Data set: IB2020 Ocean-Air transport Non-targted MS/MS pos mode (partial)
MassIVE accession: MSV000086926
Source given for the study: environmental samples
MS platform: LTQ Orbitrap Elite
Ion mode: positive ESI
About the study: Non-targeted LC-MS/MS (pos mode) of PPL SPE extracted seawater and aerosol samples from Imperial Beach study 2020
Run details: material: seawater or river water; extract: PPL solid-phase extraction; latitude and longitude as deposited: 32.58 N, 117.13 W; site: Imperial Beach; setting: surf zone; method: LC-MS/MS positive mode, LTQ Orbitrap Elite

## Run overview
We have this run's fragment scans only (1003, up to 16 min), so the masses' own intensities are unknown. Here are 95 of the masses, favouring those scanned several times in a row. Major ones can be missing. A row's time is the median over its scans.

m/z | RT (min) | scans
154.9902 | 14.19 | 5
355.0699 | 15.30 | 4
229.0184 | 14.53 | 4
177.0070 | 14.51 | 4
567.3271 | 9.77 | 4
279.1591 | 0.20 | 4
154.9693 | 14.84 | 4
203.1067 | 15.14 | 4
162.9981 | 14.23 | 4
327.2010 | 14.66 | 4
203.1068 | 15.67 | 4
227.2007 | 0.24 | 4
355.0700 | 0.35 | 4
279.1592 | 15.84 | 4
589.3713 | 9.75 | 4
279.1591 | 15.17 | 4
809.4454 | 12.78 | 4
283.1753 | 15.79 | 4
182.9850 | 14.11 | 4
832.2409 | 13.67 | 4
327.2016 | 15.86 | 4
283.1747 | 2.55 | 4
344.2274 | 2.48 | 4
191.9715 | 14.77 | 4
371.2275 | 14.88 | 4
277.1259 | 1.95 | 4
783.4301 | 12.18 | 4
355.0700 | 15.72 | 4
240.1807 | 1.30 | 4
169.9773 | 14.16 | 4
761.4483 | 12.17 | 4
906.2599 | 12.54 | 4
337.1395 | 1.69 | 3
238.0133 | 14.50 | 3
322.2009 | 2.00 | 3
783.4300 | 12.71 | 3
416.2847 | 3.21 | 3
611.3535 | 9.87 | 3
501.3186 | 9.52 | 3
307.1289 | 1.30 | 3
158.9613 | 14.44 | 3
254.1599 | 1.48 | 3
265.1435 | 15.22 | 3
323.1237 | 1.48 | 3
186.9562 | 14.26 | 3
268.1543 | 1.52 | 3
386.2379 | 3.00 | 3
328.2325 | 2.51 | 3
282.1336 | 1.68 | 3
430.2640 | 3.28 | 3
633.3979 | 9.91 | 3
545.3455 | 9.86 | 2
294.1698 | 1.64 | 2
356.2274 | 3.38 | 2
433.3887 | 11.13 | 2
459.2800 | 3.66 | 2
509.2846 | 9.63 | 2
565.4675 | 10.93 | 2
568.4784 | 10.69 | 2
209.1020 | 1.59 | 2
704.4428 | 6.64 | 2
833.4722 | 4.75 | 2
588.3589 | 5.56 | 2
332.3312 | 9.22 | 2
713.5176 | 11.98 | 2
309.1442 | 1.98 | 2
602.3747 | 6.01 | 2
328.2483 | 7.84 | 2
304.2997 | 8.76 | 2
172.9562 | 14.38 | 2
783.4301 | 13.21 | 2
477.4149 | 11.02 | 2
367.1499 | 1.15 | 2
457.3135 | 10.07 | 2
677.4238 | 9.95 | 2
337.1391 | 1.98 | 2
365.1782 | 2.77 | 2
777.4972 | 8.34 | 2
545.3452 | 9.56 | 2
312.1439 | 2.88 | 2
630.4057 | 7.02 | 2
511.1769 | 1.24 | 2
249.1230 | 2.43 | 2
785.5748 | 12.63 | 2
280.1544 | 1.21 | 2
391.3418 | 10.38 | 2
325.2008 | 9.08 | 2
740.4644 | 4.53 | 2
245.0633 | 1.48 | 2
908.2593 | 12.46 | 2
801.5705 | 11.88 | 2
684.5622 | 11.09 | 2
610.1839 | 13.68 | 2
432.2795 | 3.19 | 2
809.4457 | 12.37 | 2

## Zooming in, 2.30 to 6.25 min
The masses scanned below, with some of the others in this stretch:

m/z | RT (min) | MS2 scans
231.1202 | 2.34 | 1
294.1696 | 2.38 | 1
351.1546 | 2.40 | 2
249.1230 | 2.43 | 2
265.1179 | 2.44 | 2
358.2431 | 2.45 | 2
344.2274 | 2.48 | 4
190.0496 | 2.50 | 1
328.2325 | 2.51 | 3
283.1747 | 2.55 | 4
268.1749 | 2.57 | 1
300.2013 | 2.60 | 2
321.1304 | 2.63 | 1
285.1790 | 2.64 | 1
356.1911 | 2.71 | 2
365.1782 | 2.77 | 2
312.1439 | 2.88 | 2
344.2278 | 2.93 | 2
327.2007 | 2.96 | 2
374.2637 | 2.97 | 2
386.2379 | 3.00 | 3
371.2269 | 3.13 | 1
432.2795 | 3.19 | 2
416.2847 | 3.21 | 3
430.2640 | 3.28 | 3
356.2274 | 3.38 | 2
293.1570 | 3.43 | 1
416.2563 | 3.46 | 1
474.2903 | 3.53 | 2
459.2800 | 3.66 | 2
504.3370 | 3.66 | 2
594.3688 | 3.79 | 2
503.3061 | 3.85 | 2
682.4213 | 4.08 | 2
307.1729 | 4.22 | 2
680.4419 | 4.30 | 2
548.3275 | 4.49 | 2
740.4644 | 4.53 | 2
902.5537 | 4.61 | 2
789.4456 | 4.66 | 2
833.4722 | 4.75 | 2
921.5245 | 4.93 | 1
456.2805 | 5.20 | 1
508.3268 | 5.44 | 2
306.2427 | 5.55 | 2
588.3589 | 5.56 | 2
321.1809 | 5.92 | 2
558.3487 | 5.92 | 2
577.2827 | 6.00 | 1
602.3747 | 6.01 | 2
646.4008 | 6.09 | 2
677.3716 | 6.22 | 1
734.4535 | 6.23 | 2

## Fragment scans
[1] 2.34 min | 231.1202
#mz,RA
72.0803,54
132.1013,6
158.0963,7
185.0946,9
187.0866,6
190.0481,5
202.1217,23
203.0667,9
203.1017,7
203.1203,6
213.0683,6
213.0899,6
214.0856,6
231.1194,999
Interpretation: Ion formula probably C9H20NaO5+. Another ion of the same compound would help confirm this.

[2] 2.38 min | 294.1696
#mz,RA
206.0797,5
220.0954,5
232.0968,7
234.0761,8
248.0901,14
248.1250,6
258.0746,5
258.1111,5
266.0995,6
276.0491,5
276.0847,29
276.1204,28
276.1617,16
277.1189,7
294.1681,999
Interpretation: Ion formula probably C16H24NO4+. Another ion of the same compound would help confirm this.

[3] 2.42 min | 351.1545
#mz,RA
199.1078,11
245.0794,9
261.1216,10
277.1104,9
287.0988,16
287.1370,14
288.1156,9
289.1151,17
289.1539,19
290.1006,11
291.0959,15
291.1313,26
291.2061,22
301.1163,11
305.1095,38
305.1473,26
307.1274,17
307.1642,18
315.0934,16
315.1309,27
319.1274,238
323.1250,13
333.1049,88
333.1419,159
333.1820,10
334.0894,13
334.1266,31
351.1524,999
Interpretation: Ion formula probably C17H23N2O6+. Confidence 0.75.
Peak formulas, by exact mass:
m/z 199.1078 C9H15N2O3+
m/z 261.1216 C14H17N2O3+
m/z 287.1370 C16H19N2O3+
m/z 289.1539 C16H21N2O3+
m/z 290.1006 C15H16NO5+
m/z 291.0959 C14H15N2O5+
m/z 291.1313 C15H19N2O4+
m/z 301.1163 C16H17N2O4+
m/z 305.1473 C16H21N2O4+
m/z 307.1274 C15H19N2O5+
m/z 307.1642 C16H23N2O4+
m/z 319.1274 C16H19N2O5+
m/z 333.1419 C17H21N2O5+
m/z 334.1266 C17H20NO6+
m/z 351.1524 precursor

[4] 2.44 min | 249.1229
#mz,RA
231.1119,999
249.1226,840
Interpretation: Ion C13H17N2O3+, likely [M+H]+ of C13H16N2O3; structure open. A better scan would help confirm this. Confidence 0.77.
Peak formulas, by exact mass:
m/z 231.1119 C13H15N2O2+
m/z 249.1226 precursor

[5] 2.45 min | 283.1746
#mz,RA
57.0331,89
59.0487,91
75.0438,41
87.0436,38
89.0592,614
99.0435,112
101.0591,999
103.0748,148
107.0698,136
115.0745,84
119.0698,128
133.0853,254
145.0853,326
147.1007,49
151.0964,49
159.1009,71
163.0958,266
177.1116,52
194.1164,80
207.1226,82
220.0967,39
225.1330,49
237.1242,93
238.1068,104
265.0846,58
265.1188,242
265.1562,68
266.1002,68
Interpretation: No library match. Tentative formulas, best first: C12H27O7+, score 0.58. Top candidate: [M+H]+ of C12H26O7. Assuming C12H27O7+: fragments: 225.1330 C9H21O6+, 207.1226 C9H19O5+, 177.1116 C8H17O4+, 163.0958 C7H15O4+, 151.0964 C6H15O4+, 147.1007 C7H15O3+, 145.0853 C7H13O3+, 133.0853 C6H13O3+, 119.0698 C5H11O3+, 115.0745 C6H11O2+, 107.0698 C4H11O3+, 103.0748 C5H11O2+, 101.0591 C5H9O2+, 99.0435 C5H7O2+, 89.0592 C4H9O2+, 75.0438 C3H7O2+, 59.0487 C3H7O+, 57.0331 C3H5O+.

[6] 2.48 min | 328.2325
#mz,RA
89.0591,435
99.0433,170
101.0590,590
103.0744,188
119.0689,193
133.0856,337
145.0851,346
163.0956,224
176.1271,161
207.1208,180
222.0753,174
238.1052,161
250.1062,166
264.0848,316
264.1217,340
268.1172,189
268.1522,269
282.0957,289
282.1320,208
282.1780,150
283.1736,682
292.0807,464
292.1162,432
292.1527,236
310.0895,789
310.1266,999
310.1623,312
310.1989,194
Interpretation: Ion formula probably C14H34NO7+. A better scan would help confirm this.

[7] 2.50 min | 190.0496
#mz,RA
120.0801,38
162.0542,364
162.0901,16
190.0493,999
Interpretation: Tentatively Kynurenic acid, O=C(O)c1cc(=O)c2ccccc2[nH]1 (C10H7NO3, [M+H]+). Confidence 0.61.
Peak formulas, by exact mass:
m/z 162.0542 C9H8NO2+
m/z 190.0493 precursor
Chance of each structure for C10H7NO3 [M+H]+:
Kynurenic acid, O=C(O)c1cc(=O)c2ccccc2[nH]1: 0.61
8-hydroxy-2-quinolinecarboxylic acid, O=C(O)c1ccc2cccc(O)c2n1: 0.05
not listed: 0.34

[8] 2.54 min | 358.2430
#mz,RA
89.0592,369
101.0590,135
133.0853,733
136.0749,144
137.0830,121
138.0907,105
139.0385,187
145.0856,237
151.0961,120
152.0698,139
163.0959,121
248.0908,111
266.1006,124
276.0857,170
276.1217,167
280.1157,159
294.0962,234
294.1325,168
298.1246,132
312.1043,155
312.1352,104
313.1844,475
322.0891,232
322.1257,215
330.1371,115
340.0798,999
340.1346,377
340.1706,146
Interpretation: Ion formula probably C15H36NO8+.

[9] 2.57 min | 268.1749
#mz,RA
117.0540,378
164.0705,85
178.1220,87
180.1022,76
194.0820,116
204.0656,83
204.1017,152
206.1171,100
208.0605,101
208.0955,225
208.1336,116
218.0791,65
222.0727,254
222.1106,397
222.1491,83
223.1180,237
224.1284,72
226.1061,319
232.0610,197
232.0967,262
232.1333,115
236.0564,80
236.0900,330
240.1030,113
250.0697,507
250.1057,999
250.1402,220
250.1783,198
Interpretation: The ion is C11H26NO6+. A better scan would help confirm this.

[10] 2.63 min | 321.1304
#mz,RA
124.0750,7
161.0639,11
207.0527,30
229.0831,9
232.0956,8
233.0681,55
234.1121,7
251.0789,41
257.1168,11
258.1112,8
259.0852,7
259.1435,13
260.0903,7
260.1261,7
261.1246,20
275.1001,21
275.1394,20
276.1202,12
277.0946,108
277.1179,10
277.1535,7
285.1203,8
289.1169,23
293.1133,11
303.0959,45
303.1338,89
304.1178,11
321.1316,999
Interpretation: The ion is C12H26KO7+. Another ion of the same compound would help confirm this.

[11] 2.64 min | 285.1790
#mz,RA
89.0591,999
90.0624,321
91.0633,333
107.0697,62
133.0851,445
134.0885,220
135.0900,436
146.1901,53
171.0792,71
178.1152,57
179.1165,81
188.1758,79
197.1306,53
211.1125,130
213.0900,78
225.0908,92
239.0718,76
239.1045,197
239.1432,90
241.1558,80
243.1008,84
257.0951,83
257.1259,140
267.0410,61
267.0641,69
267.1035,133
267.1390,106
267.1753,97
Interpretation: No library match. No confident formula. Small ions: 107.0697 C4H11O3+, 89.0591 C4H9O2+. Often a marker: 89.0591 (polyethylene glycol unit); isomers are possible.

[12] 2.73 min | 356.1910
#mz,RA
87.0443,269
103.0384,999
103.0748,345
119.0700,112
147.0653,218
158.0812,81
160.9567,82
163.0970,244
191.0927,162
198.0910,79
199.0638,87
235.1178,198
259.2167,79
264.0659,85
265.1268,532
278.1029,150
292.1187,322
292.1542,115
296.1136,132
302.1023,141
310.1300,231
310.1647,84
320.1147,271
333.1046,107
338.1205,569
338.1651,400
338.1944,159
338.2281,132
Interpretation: Ion C14H30NO9+, likely [M+NH4]+ of C14H26O9; structure open.

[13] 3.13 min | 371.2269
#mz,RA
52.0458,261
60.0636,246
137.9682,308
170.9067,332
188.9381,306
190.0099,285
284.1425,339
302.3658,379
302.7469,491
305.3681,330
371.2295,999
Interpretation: The ion is C16H35O9+. A better scan would help confirm this.

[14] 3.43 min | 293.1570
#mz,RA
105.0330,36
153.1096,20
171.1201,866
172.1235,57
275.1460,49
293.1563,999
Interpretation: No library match. Tentative formulas, best first: C17H25O2S+, score 0.88. Assuming C17H25O2S+: assigned product ions: 275.1460 C17H23OS+, 171.1201 C10H19S+, 105.0330 C7H5O+.

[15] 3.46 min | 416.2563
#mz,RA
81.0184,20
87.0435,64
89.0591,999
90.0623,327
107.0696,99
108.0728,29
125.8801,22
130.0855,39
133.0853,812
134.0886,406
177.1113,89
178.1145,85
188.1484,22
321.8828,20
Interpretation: Likely Nonaethylene glycol, OCCOCCOCCOCCOCCOCCOCCOCCOCCO (C18H38O10, [M+H]+). The selected precursor is its M+1 isotope peak. Confidence 0.76.

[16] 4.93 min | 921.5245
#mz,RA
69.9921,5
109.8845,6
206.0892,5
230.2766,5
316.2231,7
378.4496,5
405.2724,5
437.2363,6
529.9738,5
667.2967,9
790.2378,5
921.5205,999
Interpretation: Ion formula probably C40H82NaO21+. A better scan would help confirm this.

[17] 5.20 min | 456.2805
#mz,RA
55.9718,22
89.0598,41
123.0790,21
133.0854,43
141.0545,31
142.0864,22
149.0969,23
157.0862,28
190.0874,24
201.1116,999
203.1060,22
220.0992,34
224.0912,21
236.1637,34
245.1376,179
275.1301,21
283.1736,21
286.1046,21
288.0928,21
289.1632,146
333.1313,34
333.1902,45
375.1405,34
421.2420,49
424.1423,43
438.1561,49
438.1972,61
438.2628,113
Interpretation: Ion C20H42NO10+, likely [M+NH4]+ of C20H38O10; structure open. A better scan would help confirm this. Confidence 0.92.
Peak formulas, by exact mass:
m/z 89.0598 C4H9O2+
m/z 133.0854 C6H13O3+
m/z 201.1116 C10H17O4+
m/z 245.1376 C12H21O5+
m/z 421.2420 C20H37O9+
Chance of each structure for C20H38O10 [M+NH4]+:
O=C(O)CCCCCCC(=O)OCCOCCOCCOCCOCCOCCO (in silico): 0.16
not listed: 0.84

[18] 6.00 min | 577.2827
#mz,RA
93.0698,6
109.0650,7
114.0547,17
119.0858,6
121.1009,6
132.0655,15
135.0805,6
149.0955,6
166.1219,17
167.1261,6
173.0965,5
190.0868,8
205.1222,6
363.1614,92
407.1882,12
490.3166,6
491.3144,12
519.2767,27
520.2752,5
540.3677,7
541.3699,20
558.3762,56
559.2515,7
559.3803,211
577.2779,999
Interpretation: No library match. No confident formula. Small ions: 132.0655 C5H10NO3+, 114.0547 C5H8NO2+.

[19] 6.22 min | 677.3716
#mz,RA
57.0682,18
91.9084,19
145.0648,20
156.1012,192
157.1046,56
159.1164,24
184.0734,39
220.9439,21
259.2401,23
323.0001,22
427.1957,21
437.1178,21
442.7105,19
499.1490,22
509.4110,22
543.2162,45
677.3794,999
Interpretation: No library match. No confident formula. Small ions: 159.1164 C12H15+, 156.1012 C8H14NO2+.

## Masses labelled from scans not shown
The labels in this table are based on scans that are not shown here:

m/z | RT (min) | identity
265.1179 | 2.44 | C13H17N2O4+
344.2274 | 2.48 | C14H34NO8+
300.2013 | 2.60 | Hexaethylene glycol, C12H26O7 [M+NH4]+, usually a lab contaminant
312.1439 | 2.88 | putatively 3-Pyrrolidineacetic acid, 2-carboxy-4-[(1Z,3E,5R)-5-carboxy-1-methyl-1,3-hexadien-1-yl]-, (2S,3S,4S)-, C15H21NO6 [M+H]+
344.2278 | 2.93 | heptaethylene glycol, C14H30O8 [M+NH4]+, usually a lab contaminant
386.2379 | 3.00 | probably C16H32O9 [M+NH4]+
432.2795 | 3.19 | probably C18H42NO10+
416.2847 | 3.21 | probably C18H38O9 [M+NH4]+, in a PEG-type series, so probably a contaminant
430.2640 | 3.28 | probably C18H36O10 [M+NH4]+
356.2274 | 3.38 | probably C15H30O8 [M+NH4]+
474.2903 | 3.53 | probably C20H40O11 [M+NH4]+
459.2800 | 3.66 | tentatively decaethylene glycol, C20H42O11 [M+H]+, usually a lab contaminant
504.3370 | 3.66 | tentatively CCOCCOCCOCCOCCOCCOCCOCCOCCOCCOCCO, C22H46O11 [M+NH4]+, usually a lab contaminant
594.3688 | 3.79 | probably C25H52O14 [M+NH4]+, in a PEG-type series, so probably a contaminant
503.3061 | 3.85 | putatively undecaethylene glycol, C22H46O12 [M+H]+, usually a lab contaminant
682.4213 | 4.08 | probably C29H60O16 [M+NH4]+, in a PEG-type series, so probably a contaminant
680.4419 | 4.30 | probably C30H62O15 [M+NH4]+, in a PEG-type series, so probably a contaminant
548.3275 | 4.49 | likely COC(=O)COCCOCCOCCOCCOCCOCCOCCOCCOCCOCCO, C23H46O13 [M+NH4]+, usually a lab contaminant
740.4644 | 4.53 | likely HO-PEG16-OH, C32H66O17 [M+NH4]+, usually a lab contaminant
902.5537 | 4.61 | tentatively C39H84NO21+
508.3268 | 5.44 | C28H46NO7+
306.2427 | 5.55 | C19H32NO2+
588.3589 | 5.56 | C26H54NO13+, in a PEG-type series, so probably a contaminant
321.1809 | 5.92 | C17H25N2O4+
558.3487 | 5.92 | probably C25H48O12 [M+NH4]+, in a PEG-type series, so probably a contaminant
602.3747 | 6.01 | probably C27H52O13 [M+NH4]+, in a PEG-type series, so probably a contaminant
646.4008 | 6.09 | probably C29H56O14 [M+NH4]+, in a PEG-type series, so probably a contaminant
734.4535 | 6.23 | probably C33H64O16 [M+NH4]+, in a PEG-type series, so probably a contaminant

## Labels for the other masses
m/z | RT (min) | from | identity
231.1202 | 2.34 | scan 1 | tentatively C9H20NaO5+
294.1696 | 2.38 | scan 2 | tentatively C16H24NO4+
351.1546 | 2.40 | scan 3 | tentatively C17H23N2O6+
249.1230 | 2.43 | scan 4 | probably C13H16N2O3 [M+H]+
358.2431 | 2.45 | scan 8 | tentatively C15H36NO8+
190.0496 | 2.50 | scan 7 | tentatively Kynurenic acid, C10H7NO3 [M+H]+
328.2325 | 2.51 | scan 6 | tentatively C14H34NO7+, in a PEG-type series, so probably a contaminant
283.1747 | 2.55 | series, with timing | probably [M+H]+ of the molecule that gives 300.2013 (Hexaethylene glycol), usually a lab contaminant
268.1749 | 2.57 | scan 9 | probably C11H26NO6+
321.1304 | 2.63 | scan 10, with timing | probably [M+K]+ of the molecule that gives 300.2013 (Hexaethylene glycol), usually a lab contaminant
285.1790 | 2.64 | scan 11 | unassigned
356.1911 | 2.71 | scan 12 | probably C14H26O9 [M+NH4]+
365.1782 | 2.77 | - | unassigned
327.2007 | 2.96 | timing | probably [M+H]+ of the molecule that gives 344.2278 (heptaethylene glycol), usually a lab contaminant
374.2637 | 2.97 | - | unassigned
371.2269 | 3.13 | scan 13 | probably C16H35O9+, in a PEG-type series, so probably a contaminant
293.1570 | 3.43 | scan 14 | unassigned
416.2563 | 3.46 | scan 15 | perhaps an isotope peak of C18H39O10+
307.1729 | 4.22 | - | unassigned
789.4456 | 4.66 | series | probably an ethoxylated polymer, one of a series with steps of C2H4O
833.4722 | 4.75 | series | probably an ethoxylated polymer, one of a series with steps of C2H4O
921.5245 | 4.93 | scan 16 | tentatively C40H82NaO21+, in a PEG-type series, so probably a contaminant
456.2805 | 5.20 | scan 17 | probably C20H38O10 [M+NH4]+, in a PEG-type series, so probably a contaminant
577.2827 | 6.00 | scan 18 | unassigned
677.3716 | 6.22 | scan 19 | unassigned

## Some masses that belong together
- At 2.60 min, 3 masses probably come from one molecule, Hexaethylene glycol (C12H26O7), usually a lab contaminant: 300.2013 [M+NH4]+, 283.1747 [M+H]+ and 321.1304 [M+K]+.
- At 2.93 min, 2 masses probably come from one molecule, heptaethylene glycol (C14H30O8), usually a lab contaminant: 344.2278 [M+NH4]+ and 327.2007 [M+H]+.